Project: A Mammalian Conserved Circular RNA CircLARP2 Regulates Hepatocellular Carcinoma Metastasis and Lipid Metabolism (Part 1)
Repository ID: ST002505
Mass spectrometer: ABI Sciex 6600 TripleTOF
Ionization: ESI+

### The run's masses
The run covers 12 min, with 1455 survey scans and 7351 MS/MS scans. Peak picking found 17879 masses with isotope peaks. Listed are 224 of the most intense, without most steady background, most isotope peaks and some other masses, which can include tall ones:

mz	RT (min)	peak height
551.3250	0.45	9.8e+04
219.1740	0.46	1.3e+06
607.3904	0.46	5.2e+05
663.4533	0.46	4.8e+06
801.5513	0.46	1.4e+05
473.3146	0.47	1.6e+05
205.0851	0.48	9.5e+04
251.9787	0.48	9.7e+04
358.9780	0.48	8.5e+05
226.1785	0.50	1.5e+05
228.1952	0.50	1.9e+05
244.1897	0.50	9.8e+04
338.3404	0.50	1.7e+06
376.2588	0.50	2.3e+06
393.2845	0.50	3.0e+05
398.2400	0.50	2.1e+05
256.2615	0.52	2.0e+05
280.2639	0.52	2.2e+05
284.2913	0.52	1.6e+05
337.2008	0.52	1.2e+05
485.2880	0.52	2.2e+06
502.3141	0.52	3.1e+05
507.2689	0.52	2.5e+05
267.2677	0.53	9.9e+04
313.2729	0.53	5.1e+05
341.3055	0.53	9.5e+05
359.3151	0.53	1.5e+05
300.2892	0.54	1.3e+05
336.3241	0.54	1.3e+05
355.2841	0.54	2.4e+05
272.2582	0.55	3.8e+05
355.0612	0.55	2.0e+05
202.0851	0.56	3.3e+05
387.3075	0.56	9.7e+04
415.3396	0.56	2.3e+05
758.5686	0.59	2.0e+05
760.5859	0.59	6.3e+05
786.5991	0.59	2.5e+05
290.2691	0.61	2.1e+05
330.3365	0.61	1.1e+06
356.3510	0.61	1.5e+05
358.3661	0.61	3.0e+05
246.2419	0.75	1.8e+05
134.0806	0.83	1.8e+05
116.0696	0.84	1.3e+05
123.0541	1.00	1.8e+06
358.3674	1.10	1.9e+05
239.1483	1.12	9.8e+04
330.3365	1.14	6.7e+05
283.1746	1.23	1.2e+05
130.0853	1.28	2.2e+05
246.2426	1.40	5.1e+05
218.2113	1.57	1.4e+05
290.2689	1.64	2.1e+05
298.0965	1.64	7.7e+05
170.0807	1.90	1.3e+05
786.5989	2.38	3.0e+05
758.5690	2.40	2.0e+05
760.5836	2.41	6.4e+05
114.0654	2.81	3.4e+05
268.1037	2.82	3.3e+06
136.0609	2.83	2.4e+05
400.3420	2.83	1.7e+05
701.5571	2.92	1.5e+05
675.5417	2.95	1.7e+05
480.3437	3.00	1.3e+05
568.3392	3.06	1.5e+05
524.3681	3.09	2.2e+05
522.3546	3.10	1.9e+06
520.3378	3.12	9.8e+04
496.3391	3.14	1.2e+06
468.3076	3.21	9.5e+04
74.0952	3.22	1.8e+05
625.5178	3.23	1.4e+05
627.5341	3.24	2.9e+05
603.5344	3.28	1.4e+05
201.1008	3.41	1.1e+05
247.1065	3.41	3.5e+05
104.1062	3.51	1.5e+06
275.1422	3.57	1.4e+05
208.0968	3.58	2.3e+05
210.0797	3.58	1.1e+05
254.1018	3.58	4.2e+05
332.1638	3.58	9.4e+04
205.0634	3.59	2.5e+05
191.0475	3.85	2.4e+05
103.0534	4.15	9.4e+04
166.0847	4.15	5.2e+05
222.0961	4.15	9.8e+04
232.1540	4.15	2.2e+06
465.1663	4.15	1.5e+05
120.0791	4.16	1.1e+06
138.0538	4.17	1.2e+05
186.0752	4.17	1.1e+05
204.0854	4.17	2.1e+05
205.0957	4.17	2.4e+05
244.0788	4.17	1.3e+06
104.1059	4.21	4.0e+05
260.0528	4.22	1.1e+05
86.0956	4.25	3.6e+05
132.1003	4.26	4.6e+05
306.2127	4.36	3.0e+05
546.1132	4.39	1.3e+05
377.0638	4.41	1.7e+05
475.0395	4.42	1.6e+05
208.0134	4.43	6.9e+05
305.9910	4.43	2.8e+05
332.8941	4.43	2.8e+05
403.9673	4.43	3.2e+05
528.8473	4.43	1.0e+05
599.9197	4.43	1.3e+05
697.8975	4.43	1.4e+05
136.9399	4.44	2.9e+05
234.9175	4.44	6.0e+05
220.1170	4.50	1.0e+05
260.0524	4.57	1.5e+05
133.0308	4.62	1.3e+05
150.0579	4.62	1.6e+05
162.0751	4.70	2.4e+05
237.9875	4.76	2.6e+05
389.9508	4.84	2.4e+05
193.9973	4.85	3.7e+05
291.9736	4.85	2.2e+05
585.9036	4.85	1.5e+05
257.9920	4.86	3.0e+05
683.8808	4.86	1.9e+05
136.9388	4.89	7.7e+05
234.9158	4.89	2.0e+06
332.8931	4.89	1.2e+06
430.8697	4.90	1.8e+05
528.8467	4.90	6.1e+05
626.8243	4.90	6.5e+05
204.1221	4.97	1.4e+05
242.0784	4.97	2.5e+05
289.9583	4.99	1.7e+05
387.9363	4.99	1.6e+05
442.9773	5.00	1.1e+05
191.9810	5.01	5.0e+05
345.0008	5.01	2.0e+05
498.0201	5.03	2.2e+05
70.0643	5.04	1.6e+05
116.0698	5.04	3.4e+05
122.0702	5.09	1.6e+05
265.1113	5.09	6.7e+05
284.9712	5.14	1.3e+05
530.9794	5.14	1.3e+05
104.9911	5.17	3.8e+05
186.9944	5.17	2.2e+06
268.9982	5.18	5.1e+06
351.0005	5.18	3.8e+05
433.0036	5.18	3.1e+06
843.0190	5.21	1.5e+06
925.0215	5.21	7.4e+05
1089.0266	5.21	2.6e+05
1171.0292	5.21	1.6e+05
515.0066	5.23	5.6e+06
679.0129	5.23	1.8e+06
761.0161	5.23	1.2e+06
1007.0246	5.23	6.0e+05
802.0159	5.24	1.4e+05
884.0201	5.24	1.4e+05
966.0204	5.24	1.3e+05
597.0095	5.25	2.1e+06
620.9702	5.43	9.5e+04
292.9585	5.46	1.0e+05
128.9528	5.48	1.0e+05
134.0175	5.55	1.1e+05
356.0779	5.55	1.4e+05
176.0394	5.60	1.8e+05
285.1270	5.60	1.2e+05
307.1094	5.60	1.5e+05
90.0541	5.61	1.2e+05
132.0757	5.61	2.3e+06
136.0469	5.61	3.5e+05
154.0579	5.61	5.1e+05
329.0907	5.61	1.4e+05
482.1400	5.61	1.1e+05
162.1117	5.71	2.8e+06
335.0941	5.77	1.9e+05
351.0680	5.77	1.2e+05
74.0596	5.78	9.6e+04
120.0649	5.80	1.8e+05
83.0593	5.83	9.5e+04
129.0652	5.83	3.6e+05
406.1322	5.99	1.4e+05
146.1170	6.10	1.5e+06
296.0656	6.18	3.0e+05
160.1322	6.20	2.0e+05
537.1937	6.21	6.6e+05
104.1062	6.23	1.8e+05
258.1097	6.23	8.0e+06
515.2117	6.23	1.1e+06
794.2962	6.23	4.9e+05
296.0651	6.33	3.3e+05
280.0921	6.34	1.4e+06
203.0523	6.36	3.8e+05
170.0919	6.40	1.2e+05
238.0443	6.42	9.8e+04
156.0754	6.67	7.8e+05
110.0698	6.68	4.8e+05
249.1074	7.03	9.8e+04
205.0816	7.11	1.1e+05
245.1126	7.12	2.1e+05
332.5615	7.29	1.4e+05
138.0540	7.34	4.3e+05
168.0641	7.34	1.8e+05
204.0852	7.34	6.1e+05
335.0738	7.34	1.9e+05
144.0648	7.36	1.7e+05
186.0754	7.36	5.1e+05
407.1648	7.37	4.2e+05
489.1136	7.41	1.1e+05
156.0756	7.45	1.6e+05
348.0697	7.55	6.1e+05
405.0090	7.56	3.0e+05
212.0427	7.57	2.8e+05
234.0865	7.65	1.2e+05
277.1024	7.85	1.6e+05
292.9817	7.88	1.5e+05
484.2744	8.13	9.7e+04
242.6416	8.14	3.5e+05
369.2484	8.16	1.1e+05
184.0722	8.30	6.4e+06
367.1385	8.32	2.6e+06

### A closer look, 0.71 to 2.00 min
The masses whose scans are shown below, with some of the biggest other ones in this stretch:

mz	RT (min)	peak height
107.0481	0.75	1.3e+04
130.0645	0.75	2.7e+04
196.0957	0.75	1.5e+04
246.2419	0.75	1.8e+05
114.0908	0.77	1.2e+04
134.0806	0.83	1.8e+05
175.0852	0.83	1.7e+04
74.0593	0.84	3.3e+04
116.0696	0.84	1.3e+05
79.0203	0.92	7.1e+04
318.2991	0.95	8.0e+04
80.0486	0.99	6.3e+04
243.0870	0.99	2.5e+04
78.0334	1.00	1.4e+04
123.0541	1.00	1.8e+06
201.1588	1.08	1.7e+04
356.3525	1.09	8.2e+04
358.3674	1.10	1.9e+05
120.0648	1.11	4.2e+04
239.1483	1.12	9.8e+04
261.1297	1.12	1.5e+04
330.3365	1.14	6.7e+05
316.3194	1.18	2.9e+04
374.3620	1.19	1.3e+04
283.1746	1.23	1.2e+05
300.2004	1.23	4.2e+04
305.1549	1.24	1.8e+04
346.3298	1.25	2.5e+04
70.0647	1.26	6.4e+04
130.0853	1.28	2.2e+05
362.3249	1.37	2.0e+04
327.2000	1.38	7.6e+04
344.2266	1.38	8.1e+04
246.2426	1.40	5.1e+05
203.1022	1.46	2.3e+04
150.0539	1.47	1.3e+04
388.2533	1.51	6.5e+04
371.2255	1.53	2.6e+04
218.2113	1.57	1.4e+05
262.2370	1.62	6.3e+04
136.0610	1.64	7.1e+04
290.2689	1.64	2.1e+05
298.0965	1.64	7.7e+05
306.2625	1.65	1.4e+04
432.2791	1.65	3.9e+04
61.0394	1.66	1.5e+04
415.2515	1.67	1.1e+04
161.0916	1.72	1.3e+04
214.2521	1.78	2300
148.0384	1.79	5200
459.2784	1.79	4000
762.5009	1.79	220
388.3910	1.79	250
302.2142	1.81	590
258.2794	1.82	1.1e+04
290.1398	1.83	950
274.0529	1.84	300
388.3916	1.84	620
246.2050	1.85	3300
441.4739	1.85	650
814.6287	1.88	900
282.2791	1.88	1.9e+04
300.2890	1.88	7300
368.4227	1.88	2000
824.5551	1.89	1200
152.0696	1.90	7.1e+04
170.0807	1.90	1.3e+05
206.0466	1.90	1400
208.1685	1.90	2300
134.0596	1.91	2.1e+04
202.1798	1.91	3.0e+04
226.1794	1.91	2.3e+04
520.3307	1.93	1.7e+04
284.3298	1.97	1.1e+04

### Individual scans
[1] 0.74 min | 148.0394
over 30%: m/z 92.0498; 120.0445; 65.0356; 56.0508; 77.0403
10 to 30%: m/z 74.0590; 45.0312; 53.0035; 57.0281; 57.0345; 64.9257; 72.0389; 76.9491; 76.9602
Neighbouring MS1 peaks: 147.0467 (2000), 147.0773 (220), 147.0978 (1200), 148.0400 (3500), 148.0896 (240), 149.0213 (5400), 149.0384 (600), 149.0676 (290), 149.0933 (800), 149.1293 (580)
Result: Ion formula C8H6NO2+; adduct and structure open.

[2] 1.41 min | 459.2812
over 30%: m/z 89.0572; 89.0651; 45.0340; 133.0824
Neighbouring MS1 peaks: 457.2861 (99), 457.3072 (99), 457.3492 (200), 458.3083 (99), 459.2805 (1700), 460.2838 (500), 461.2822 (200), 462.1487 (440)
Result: Tentative composition C20H43O11+. Much of the strong signal is not assigned to this ion.

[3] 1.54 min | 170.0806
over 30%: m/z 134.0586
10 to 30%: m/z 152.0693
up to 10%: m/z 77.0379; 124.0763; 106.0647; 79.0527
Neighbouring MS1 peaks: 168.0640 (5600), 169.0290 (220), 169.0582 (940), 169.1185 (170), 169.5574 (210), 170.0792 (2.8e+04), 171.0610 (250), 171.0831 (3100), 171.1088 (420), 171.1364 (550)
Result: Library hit: pyridoxine; C8H11NO3; [M+H]+; Cc1ncc(CO)c(CO)c1O. Class: Pyridines and derivatives.
Peaks: 77.0379: C6H5+ (loss of C2H7NO3) | 79.0527: C6H7+ (loss of C2H5NO3) | 106.0647: C7H8N+ (loss of CH2O2 + H2O) | 124.0763: C7H10NO+ (loss of CH2O2) | 134.0586: C8H8NO+ (loss of 2 H2O) | 152.0693: C8H10NO2+ (loss of H2O)

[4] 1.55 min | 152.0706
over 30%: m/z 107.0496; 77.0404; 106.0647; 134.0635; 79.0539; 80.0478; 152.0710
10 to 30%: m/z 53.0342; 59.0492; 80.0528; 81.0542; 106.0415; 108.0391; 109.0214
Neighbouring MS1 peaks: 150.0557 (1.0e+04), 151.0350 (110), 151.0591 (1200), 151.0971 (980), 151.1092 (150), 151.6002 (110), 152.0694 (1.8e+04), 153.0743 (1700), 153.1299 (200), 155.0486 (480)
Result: Appears at about the same time as scan 3, which has this ion among its fragments, so it may be a piece formed before the scan. Without that clue: Likely formula C8H9NO2 ([M+H]+, ion C8H10NO2+). Confidence 0.94.
Peaks: 59.0492: C3H7O+ (loss of C5H3NO) | 79.0539: C6H7+ (loss of C2H3NO2) | 80.0478: C5H6N+ (loss of C3H4O2) | 106.0647: C7H8N+ (loss of CH2O2) | 107.0496: C7H7O+ (loss of CH3NO) | 152.0710: precursor
Chance of each structure for C8H9NO2 [M+H]+: 4-Hydroxyphenylacetamide, NC(=O)Cc1ccc(O)cc1 (23%) | other (77%)

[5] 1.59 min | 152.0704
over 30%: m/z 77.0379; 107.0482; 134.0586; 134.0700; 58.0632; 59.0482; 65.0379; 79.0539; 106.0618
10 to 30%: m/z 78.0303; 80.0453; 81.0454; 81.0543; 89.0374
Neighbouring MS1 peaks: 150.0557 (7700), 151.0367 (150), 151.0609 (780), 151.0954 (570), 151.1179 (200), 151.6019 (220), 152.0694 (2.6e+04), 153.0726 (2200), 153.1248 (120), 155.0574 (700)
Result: Comes out with scan 3, whose fragments include this mass, so it may be a piece broken off in the ion source. Without that clue: Ion formula C8H10NO2+; adduct and structure open. Confidence 1.00.
Peaks: 59.0482: C3H7O+ (loss of C5H3NO) | 65.0379: C5H5+ (loss of C3H5NO2) | 77.0379: C6H5+ (loss of C2H5NO2) | 79.0539: C6H7+ (loss of C2H3NO2) | 89.0374: C7H5+ (loss of CH5NO2) | 107.0482: C7H7O+ (loss of CH3NO) | 134.0586: C8H8NO+ (loss of H2O)

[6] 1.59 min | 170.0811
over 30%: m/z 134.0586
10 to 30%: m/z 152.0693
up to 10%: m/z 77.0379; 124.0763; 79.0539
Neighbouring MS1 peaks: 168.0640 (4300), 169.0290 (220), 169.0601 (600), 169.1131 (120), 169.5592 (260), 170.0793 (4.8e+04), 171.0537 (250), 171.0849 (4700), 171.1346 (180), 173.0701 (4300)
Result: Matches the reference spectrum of pyridoxine. Formula C8H11NO3, ion [M+H]+, structure Cc1ncc(CO)c(CO)c1O. Belongs to Pyridines and derivatives.
Peaks: 77.0379: C6H5+ (loss of C2H7NO3) | 79.0539: C6H7+ (loss of C2H5NO3) | 124.0763: C7H10NO+ (loss of CH2O2) | 134.0586: C8H8NO+ (loss of 2 H2O) | 152.0693: C8H10NO2+ (loss of H2O)

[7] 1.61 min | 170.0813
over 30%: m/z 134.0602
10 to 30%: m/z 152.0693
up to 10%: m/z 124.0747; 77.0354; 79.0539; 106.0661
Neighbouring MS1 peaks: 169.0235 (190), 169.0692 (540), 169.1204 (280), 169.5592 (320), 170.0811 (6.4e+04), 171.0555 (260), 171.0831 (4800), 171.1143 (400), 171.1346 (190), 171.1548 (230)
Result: Neutral formula C8H11NO3 ([M+H]+); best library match pyridoxine, SMILES Cc1ncc(CO)c(CO)c1O. Compound class: Pyridines and derivatives.
Peaks: 79.0539: C6H7+ (loss of C2H5NO3) | 106.0661: C7H8N+ (loss of CH2O2 + H2O) | 124.0747: C7H10NO+ (loss of CH2O2) | 134.0602: C8H8NO+ (loss of 2 H2O) | 152.0693: C8H10NO2+ (loss of H2O)

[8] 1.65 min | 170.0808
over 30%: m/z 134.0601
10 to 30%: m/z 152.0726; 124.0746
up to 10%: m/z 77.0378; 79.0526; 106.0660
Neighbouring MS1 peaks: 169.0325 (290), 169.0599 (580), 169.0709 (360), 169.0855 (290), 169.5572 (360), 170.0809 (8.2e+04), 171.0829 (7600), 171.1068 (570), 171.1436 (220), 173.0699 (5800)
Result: pyridoxine, C8H11NO3, [M+H]+, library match (level 2). SMILES Cc1ncc(CO)c(CO)c1O. (Organoheterocyclic compounds / Pyridines and derivatives).
Peaks: 77.0378: C6H5+ (loss of C2H7NO3) | 79.0526: C6H7+ (loss of C2H5NO3) | 106.0660: C7H8N+ (loss of CH2O2 + H2O) | 124.0746: C7H10NO+ (loss of CH2O2) | 134.0601: C8H8NO+ (loss of 2 H2O)

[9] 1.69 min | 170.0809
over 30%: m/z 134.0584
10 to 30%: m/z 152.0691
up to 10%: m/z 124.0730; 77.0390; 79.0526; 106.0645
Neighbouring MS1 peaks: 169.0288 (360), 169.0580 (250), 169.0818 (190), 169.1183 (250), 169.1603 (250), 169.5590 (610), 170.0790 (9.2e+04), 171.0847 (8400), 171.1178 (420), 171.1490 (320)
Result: Putatively pyridoxine (C8H11NO3, [M+H]+): OCc1c(CO)cnc(C)c1O. Belongs to Pyridines and derivatives.
Peaks: 77.0390: C6H5+ (loss of C2H7NO3) | 79.0526: C6H7+ (loss of C2H5NO3) | 106.0645: C7H8N+ (loss of CH2O2 + H2O) | 134.0584: C8H8NO+ (loss of 2 H2O) | 152.0691: C8H10NO2+ (loss of H2O)

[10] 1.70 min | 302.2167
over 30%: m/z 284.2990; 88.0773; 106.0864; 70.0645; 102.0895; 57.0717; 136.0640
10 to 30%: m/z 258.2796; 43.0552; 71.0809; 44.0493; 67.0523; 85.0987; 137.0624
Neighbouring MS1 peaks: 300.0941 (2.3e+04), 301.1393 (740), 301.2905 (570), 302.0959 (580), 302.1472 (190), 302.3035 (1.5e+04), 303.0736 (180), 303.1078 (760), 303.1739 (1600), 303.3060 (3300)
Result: Tentative composition C13H28N5O3+. This spectrum alone may not be enough to confirm it.

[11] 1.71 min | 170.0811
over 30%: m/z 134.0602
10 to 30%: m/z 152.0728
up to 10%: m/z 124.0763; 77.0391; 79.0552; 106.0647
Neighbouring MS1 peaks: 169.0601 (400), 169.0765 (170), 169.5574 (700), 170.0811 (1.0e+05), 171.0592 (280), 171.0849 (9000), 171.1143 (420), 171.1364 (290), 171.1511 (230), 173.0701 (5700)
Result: Neutral formula C8H11NO3 ([M+H]+); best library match pyridoxine, SMILES Cc1ncc(CO)c(CO)c1O. Belongs to Organoheterocyclic compounds > Pyridines and derivatives.
Peaks: 77.0391: C6H5+ (loss of C2H7NO3) | 79.0552: C6H7+ (loss of C2H5NO3) | 106.0647: C7H8N+ (loss of CH2O2 + H2O) | 124.0763: C7H10NO+ (loss of CH2O2) | 134.0602: C8H8NO+ (loss of 2 H2O)

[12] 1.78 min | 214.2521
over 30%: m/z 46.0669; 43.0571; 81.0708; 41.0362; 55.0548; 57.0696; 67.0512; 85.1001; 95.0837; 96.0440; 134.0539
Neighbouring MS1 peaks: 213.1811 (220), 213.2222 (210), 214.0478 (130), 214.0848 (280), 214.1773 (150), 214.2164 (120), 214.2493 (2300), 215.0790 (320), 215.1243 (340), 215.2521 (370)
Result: Ion formula C14H32N+; adduct and structure open. A better scan would help confirm this.

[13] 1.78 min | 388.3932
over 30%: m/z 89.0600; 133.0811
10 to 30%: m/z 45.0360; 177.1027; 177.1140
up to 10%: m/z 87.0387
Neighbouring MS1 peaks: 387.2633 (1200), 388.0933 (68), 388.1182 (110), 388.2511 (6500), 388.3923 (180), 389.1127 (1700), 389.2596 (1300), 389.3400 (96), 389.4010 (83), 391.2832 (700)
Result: Tentative composition C27H50N+. Much of the strong signal is not assigned to this ion. The spectrum may be mixed.

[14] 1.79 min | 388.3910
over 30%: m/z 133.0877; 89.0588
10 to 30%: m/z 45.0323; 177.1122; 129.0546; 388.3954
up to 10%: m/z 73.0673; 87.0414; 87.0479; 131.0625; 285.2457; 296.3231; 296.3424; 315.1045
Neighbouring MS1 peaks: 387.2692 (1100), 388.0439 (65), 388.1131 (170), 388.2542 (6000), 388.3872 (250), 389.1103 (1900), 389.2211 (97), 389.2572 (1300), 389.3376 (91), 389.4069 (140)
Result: Tentative composition C27H50N+. Much of the strong signal is not assigned to this ion. The spectrum may be mixed.

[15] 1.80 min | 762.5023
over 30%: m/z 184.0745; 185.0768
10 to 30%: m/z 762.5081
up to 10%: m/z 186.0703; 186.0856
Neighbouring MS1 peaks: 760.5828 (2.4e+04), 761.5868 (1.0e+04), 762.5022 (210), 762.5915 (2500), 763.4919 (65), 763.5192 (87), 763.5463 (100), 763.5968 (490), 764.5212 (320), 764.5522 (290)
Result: Tentative composition C41H74NNaO8P+. Confidence 0.78. The spectrum may be mixed.

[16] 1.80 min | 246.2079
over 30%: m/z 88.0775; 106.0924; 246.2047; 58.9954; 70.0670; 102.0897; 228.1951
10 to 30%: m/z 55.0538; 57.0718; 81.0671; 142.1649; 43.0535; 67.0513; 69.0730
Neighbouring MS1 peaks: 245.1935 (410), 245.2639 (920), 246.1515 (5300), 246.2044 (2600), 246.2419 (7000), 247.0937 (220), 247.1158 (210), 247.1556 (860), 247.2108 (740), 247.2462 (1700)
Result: Tentative composition C13H28NO3+. A better scan would help confirm this. Much of the strong signal is not assigned to this ion.

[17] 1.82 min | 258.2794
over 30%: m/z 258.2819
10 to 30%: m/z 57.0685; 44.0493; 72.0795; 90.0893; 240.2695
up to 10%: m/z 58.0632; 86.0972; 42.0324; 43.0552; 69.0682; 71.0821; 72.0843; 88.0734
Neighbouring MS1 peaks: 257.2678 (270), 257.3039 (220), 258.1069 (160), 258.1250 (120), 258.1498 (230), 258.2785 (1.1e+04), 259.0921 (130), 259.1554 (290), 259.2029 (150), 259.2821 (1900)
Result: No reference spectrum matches. Formula candidates: C16H36NO+, score 0.90. If right, neutral C16H35NO, [M+H]+. If C16H36NO+: assigned product ions: 240.2695 C16H34N+, 86.0972 C5H12N+, 72.0795 C4H10N+, 69.0682 C5H9+, 57.0685 C4H9+, 44.0493 C2H6N+, 43.0552 C3H7+, 42.0324 C2H4N+. Precursor loses H2O to 240.2695.

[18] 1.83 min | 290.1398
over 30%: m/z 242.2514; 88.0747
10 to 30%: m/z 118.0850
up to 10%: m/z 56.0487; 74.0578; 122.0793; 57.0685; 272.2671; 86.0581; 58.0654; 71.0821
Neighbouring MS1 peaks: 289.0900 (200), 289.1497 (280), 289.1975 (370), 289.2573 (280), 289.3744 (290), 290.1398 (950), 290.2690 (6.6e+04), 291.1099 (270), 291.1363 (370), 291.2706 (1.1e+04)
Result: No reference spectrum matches. No confident formula. By mass alone: 118.0850 C5H12NO2+, 88.0747 C4H10NO+, 58.0654 C3H8N+, 57.0685 C4H9+, 56.0487 C3H6N+. The spectrum may be mixed.

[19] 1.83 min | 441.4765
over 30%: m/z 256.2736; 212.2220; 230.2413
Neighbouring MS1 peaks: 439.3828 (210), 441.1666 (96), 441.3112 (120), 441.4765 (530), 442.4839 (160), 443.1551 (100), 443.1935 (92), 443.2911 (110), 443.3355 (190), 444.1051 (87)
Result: Likely formula C28H60N2O ([M+H]+, ion C28H61N2O+). A better scan would help confirm this. Confidence 0.77. The spectrum may be mixed.
Chance of each structure for C28H60N2O [M+H]+: CCCCCCCCCCCCNCCN(CCO)CCCCCCCCCCCC (in silico) (10%) | other (90%)

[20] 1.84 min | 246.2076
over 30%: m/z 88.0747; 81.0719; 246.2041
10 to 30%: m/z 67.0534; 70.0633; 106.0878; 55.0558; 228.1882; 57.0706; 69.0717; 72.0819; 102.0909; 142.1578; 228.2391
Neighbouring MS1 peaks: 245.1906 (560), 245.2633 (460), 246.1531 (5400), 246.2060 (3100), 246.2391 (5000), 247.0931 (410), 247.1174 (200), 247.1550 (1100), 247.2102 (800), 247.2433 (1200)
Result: Tentative composition C13H28NO3+. A better scan would help confirm this. Confidence 0.75. The spectrum may be mixed.
Peaks: 57.0706: C4H9+ | 67.0534: C5H7+ | 72.0819: C4H10N+ | 88.0747: C4H10NO+ | 102.0909: C5H12NO+ | 142.1578: C9H20N+ | 246.2041: precursor

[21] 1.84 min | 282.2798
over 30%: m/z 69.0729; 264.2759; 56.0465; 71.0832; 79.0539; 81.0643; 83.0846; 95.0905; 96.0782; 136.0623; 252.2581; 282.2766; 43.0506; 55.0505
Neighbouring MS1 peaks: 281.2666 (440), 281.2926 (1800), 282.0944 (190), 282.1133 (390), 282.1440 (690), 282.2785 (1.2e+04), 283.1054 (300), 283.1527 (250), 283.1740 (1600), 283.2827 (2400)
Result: Tentative composition C18H36NO+. Much of the strong signal is not assigned to this ion.

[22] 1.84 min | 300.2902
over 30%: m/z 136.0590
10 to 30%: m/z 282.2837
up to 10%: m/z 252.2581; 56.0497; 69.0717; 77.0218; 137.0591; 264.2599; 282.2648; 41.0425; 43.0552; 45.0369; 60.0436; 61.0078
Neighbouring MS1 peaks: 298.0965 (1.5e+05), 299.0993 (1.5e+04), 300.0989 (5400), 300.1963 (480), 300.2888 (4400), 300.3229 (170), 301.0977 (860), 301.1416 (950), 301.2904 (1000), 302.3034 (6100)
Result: Ion formula C18H38NO2+; adduct and structure open. A better scan would help confirm this. Much of the strong signal is not assigned to this ion. The spectrum may be mixed.

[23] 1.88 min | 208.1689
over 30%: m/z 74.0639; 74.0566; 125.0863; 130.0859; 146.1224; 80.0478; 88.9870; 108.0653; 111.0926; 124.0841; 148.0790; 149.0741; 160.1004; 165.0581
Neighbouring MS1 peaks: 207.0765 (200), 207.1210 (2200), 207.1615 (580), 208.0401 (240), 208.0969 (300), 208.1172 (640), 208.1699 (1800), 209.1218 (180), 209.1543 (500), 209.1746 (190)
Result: Tentative composition C13H22NO+. This ion alone may not settle the call. Much of the strong signal is not assigned to this ion.

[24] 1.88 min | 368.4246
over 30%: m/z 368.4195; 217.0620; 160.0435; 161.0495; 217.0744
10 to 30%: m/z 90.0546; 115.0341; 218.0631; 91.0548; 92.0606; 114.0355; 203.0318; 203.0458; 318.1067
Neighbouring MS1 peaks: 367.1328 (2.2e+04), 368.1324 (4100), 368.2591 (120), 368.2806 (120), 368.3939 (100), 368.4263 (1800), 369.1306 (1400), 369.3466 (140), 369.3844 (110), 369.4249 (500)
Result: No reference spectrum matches. No confident formula. By mass alone: 91.0548 C7H7+, 90.0546 C3H8NO2+. The spectrum may be mixed.

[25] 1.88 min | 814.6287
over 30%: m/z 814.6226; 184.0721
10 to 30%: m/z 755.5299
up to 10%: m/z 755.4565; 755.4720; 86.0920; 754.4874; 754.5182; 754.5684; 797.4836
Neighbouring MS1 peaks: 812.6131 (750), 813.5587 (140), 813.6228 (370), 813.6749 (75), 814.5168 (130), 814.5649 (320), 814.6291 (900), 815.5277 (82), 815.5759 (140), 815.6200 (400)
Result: Level 3: PC 38:2 | C46H88NO8P | [M+H]+. Only the total of carbons and double bonds is known.
Peaks: 184.0721: C5H15NO4P+ | 754.5684: C43H81NO7P+ (loss of C3H8O) | 814.6226: precursor

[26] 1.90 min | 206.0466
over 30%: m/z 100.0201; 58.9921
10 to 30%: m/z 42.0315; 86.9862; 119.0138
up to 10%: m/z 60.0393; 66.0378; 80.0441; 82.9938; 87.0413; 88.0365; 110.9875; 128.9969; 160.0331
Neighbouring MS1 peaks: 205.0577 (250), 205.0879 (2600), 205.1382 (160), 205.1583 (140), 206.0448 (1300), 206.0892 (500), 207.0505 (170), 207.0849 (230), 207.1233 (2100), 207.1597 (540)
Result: Tentative composition C7H12NO4S+. This spectrum alone may not be enough to confirm it. Confidence 0.62.
Peaks: 82.9938: C4H3S+ | 100.0201: C4H6NS+
Chance of each structure for C7H11NO4S [M+H]+: COC(=O)C1(C)NC(C(=O)O)CS1 (in silico) (7%) | COC(=O)C1CSC(CC(=O)O)N1 (3%) | other (90%)

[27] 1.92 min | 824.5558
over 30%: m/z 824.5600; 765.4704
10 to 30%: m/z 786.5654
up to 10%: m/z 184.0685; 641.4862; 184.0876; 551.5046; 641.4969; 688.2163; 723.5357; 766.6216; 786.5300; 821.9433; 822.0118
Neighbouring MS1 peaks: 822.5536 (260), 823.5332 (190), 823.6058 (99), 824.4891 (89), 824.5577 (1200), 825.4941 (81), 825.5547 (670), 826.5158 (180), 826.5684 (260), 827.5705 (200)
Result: Ion formula C44H84KNO8P+; adduct and structure open. This ion alone may not settle the call.

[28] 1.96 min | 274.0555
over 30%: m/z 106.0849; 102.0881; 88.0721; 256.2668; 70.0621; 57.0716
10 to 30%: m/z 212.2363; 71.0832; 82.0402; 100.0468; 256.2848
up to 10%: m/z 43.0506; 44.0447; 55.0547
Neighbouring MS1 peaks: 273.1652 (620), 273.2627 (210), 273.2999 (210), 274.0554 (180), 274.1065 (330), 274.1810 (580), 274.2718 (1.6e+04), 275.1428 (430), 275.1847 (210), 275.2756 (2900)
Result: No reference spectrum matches. No confident formula. By mass alone: 106.0849 C4H12NO2+, 55.0547 C4H7+. The spectrum may be mixed.

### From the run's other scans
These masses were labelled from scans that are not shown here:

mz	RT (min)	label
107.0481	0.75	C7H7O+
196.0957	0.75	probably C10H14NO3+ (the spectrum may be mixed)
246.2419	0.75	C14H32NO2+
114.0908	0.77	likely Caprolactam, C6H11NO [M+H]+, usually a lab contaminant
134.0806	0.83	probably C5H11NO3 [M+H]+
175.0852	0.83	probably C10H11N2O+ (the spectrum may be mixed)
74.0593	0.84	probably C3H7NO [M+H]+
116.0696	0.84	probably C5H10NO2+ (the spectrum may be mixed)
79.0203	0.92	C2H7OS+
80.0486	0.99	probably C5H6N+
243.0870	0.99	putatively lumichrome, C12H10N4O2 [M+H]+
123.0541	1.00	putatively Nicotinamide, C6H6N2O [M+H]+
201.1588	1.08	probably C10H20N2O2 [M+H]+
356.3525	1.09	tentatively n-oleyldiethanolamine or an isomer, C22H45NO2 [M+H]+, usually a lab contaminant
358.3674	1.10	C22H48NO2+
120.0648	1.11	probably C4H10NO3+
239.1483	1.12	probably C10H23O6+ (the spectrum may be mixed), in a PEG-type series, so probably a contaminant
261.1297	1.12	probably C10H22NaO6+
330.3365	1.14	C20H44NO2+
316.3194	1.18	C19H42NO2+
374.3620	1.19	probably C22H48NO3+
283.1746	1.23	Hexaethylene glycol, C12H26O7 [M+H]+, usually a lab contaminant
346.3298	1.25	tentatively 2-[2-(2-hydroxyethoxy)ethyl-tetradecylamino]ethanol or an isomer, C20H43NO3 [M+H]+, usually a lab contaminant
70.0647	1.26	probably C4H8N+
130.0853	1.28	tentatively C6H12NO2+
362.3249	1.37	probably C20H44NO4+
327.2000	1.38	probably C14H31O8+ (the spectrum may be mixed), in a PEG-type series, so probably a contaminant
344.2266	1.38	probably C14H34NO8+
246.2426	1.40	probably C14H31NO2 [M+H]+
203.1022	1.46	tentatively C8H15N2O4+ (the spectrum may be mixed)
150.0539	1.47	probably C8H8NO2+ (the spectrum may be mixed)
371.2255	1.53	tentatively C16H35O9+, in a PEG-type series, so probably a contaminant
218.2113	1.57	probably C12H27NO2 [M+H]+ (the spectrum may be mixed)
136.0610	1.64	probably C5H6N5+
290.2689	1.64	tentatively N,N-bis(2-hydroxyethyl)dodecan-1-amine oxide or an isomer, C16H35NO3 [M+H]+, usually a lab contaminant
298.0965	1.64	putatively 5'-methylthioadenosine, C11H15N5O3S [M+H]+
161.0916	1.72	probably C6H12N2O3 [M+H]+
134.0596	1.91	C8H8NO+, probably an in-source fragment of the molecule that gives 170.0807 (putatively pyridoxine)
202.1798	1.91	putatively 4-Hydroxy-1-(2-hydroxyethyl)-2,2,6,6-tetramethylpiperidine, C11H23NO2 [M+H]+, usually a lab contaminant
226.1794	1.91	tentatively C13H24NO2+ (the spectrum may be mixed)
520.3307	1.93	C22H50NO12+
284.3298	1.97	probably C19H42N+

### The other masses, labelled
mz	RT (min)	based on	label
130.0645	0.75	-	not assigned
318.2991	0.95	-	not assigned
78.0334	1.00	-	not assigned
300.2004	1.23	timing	probably [M+NH4]+ of the molecule that gives 283.1746 (Hexaethylene glycol), usually a lab contaminant
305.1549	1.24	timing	probably [M+Na]+ of the molecule that gives 283.1746 (Hexaethylene glycol), usually a lab contaminant
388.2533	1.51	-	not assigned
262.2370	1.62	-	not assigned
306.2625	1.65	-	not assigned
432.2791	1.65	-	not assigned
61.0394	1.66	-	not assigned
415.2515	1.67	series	probably an ethoxylated polymer, one of a series 44.026 Da apart in neutral mass
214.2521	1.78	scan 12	probably C14H32N+
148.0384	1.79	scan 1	probably C8H6NO2+
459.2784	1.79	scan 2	tentatively C20H43O11+ (the spectrum may be mixed)
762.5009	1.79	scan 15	tentatively C41H74NNaO8P+ (the spectrum may be mixed)
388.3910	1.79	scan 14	tentatively C27H50N+ (the spectrum may be mixed)
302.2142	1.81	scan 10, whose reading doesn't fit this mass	not assigned
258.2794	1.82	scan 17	not assigned
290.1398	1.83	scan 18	not assigned
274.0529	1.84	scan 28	not assigned
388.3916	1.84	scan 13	tentatively C27H50N+ (the spectrum may be mixed)
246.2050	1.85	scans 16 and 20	tentatively C13H28NO3+ (the spectrum may be mixed)
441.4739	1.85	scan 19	probably C28H60N2O [M+H]+ (the spectrum may be mixed)
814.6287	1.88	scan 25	PC 38:2, C46H88NO8P [M+H]+
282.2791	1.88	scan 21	tentatively C18H36NO+ (the spectrum may be mixed)
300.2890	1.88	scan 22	probably C18H38NO2+ (the spectrum may be mixed)
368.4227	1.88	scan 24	not assigned
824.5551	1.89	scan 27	probably C44H84KNO8P+
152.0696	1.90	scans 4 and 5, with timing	C8H10NO2+, probably an in-source fragment of the molecule that gives 170.0807 (putatively pyridoxine)
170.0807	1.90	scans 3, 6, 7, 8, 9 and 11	putatively pyridoxine, C8H11NO3 [M+H]+
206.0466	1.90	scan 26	tentatively C7H12NO4S+
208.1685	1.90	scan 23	tentatively C13H22NO+ (the spectrum may be mixed)

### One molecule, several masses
- At 1.23 min, 3 masses probably come from one molecule, Hexaethylene glycol (C12H26O7), usually a lab contaminant: 283.1746 [M+H]+, 305.1549 [M+Na]+ and 300.2004 [M+NH4]+.
- At 1.90 min, 3 masses probably come from one molecule, putatively pyridoxine (C8H11NO3): 170.0807 [M+H]+, 134.0596 fragment and 152.0696 fragment.